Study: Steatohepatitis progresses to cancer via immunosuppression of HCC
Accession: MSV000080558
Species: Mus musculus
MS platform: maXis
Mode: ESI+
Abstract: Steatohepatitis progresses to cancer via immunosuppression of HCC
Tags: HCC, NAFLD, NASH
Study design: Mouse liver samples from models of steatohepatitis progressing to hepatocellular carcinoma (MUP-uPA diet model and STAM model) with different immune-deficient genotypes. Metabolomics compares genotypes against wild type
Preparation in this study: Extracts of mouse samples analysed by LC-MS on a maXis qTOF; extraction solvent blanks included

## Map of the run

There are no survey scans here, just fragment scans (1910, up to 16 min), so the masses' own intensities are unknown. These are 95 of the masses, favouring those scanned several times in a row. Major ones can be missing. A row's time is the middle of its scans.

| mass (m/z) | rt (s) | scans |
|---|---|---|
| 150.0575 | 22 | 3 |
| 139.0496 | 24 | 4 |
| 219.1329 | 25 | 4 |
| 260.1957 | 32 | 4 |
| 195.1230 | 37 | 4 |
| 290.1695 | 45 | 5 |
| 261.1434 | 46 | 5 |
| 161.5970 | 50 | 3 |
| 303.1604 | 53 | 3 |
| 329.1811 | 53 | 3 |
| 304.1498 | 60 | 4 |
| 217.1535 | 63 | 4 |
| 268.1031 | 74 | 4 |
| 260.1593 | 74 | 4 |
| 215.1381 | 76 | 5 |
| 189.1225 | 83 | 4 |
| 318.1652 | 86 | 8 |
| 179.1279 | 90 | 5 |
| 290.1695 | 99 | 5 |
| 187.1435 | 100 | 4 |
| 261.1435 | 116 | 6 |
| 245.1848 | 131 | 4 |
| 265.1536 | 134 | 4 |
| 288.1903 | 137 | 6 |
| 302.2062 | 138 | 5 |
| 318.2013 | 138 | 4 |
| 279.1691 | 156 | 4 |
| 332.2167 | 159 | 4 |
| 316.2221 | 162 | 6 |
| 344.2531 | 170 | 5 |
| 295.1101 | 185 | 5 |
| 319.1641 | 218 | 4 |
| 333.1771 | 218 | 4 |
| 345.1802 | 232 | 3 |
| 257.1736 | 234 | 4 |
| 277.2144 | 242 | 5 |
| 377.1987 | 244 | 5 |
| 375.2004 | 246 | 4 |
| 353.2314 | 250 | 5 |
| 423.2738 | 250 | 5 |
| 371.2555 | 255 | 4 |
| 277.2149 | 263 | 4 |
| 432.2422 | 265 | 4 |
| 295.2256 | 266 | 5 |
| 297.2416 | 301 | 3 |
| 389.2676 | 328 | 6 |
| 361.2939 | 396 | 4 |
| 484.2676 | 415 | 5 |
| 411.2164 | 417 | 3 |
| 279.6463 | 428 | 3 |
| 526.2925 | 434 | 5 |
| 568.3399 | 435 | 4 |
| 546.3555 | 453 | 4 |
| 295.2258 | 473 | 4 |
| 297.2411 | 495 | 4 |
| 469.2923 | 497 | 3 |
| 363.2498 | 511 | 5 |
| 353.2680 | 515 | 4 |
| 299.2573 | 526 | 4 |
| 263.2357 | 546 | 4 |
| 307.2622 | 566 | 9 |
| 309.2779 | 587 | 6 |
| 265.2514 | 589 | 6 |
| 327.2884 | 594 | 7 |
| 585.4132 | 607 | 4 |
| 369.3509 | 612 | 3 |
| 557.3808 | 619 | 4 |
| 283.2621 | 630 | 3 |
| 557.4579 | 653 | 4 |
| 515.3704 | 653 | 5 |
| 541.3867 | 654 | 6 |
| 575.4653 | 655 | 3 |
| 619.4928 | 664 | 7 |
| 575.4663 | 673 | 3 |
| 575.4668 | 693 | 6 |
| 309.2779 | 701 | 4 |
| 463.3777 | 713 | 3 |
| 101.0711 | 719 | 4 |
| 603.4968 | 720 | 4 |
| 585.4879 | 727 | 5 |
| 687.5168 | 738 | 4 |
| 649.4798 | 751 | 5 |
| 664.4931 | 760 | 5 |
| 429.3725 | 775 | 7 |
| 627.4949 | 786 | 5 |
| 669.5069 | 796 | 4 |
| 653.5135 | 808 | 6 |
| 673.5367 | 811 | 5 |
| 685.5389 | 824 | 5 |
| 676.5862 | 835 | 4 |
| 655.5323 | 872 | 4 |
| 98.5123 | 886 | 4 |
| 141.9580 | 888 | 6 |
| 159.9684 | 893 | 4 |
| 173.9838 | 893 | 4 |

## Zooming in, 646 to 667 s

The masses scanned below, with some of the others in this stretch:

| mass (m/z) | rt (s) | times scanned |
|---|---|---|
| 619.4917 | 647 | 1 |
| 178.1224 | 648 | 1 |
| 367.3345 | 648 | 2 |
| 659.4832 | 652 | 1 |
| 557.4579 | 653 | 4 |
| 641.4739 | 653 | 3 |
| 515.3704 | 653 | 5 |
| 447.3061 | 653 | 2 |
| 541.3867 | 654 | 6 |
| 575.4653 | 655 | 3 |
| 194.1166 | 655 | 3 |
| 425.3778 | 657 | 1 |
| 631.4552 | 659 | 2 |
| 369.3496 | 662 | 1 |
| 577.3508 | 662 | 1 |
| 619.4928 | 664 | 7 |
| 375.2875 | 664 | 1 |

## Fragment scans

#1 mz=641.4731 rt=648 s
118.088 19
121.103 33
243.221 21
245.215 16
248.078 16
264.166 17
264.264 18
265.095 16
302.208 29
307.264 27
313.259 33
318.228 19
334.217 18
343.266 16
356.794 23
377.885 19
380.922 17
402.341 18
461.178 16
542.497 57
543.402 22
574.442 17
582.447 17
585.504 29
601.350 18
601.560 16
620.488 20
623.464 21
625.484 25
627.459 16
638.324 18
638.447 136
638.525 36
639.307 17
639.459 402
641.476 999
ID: Ion formula probably C40H65O6+. This scan alone may not settle the call.

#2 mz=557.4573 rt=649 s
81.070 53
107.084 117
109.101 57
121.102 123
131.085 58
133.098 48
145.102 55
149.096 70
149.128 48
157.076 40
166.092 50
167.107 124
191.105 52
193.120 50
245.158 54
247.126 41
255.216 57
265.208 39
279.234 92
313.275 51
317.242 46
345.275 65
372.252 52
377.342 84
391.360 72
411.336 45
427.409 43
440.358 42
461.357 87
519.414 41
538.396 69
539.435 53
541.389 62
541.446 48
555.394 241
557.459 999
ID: Ion formula probably C36H61O4+. This scan alone may not settle the call.

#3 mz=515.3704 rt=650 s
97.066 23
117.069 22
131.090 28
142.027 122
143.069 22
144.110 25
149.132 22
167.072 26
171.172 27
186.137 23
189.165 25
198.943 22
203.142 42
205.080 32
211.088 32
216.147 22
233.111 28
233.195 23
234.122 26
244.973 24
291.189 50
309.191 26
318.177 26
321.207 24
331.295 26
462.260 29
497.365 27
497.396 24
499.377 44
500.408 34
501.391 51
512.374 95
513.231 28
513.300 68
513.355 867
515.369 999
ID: Ion formula probably C30H52NaO5+. This scan alone may not settle the call.

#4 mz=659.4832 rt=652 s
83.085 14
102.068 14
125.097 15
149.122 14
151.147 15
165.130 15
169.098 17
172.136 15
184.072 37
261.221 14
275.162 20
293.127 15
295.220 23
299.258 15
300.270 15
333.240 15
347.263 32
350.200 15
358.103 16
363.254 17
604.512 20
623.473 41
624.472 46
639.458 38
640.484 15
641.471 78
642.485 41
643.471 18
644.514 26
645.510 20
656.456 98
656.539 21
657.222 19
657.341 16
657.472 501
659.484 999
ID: Ion formula probably C40H67O7+. This scan alone may not settle the call.

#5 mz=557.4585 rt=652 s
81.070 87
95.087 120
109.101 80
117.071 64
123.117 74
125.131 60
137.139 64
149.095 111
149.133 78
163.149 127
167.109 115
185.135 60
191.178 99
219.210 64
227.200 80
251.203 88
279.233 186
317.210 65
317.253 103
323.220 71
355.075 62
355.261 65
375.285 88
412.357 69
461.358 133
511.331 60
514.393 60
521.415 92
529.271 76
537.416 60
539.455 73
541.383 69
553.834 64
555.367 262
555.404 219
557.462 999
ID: The ion at 279.233 would be the monomer if this is a proton-bound dimer. Fragments with one fitting formula: 125.131 C9H17+, 123.117 C9H15+, 117.071 C9H9+, 109.101 C8H13+, 81.070 C6H9+.

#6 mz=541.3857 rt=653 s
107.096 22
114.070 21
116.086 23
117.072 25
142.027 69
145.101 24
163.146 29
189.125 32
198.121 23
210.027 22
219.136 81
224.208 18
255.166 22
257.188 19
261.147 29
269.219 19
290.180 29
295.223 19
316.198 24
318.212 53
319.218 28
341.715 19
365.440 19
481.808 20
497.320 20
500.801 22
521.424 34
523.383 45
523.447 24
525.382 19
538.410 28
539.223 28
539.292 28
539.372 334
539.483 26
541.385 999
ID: Ion formula probably C34H53O5+. This scan alone may not settle the call.

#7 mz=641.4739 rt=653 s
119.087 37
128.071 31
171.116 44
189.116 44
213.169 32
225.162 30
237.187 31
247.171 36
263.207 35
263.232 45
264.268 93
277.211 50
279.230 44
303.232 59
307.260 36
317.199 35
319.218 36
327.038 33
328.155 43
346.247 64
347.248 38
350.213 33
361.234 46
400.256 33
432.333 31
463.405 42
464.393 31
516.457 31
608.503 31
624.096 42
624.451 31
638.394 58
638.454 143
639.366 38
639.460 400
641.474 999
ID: Ion formula probably C40H65O6+. This scan alone may not settle the call.

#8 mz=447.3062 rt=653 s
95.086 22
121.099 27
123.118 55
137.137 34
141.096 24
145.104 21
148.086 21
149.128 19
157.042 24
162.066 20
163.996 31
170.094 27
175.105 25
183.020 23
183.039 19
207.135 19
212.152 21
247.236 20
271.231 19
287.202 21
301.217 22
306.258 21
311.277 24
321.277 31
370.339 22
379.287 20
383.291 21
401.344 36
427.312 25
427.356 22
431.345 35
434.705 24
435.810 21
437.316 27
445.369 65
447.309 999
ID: Ion formula probably C27H43O5+. This scan alone may not settle the call.

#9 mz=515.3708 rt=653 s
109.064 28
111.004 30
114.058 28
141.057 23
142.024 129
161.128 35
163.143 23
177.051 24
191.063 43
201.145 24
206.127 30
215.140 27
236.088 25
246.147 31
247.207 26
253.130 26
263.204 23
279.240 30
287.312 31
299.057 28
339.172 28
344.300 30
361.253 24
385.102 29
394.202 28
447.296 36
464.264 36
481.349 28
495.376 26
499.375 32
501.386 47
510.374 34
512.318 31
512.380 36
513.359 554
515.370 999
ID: Ion formula probably C30H52NaO5+. This scan alone may not settle the call.

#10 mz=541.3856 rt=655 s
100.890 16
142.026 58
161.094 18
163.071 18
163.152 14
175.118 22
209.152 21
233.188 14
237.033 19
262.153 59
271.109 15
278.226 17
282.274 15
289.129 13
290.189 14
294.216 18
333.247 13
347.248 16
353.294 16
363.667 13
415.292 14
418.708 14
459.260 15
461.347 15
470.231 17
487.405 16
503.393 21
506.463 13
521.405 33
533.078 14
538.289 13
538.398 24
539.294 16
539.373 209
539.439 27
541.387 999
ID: Ion formula probably C34H53O5+. This scan alone may not settle the call.

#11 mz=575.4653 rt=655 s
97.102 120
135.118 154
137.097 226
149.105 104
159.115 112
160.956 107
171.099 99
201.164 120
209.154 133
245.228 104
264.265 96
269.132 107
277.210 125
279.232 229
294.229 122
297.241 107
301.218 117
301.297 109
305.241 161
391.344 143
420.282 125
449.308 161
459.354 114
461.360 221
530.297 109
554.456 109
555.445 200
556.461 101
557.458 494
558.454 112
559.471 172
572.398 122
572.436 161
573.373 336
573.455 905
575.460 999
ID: Fragments with one fitting formula: 137.097 C9H13O+, 135.118 C10H15+.

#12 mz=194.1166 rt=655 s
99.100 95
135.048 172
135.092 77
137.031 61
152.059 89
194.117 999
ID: Ion formula probably C11H16NO2+.

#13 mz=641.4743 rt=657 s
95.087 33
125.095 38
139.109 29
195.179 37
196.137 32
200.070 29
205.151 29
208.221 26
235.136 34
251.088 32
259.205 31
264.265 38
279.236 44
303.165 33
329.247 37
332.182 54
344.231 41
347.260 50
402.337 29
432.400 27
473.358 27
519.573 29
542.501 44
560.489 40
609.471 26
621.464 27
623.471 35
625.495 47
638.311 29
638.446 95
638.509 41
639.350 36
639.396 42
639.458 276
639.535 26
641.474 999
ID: Ion formula probably C38H66NaO6+. Another ion of the same compound would help confirm this.

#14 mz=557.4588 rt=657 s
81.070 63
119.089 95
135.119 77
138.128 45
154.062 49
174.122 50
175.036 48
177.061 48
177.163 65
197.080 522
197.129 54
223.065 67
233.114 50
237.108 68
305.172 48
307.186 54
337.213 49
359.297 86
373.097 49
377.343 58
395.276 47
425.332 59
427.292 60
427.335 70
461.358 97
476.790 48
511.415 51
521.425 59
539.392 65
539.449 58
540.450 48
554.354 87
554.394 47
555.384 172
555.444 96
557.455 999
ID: Ion formula probably C36H61O4+. This scan alone may not settle the call.

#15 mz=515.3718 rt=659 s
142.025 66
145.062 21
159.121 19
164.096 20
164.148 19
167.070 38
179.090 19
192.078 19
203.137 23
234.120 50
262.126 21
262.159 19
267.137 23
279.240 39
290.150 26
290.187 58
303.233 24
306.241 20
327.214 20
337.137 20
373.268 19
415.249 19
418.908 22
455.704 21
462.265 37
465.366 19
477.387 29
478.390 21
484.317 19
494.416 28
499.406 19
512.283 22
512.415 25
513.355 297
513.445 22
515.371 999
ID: Ion formula probably C30H52NaO5+. This scan alone may not settle the call.

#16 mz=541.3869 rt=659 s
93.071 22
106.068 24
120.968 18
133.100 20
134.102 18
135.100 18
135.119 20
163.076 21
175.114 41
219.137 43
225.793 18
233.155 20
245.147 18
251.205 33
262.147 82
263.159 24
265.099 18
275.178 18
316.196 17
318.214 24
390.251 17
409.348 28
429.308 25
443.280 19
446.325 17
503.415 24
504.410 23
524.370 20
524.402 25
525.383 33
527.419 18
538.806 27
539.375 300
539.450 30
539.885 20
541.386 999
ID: Fragments with one fitting formula: 135.100 C6H15O3+.

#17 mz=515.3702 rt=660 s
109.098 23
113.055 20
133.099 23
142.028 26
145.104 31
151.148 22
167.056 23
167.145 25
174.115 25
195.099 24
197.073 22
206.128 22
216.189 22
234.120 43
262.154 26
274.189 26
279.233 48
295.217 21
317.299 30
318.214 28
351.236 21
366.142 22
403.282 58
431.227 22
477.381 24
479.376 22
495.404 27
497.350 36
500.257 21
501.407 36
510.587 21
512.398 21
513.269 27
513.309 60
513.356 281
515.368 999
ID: Ion formula probably C30H52NaO5+. This scan alone may not settle the call.

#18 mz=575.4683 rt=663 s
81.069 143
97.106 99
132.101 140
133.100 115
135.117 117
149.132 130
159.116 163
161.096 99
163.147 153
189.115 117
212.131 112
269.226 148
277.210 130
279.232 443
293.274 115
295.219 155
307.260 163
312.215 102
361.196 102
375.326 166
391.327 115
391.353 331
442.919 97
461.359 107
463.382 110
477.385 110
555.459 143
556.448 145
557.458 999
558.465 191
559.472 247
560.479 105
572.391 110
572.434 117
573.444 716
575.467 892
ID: Ion formula probably C36H63O5+. This scan alone may not settle the call. Estimated probability 0.77.
Peak assignments:
575.467 = precursor
558.465 = C36H62O4+•
557.458 = C36H61O4+ (loss of H2O)
556.448 = C36H60O4+•
461.359 = C29H49O4+
391.353 = C26H47O2+
375.326 = C25H43O2+
279.232 = C18H31O2+
269.226 = C20H29+
163.147 = C12H19+
161.096 = C11H13O+
159.116 = C12H15+
149.132 = C11H17+
135.117 = C10H15+
133.100 = C10H13+
81.069 = C6H9+

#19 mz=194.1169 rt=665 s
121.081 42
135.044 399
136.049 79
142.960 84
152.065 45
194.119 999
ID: Tentative formulas, best first: C11H16NO2+ 0.09. Mass differences fit C3H9N to 135.044.

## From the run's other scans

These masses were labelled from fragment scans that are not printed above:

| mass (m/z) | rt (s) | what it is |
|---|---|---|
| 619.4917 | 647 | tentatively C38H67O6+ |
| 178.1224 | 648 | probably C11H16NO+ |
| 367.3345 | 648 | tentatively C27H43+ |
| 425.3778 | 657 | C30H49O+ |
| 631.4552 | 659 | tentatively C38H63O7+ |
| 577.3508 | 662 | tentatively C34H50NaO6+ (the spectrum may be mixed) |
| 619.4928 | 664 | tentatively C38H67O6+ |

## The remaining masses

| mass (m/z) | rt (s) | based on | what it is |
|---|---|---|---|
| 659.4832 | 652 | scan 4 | tentatively C40H67O7+ |
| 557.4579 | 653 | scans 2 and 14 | tentatively C36H61O4+ |
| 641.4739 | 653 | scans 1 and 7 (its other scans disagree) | tentatively C40H65O6+ |
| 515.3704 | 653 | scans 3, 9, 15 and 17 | tentatively C30H52NaO5+ |
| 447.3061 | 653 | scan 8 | tentatively C27H43O5+ |
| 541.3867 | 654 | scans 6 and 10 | tentatively C34H53O5+ |
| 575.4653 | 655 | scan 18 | tentatively C36H63O5+ |
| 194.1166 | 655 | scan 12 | tentatively C11H16NO2+ |
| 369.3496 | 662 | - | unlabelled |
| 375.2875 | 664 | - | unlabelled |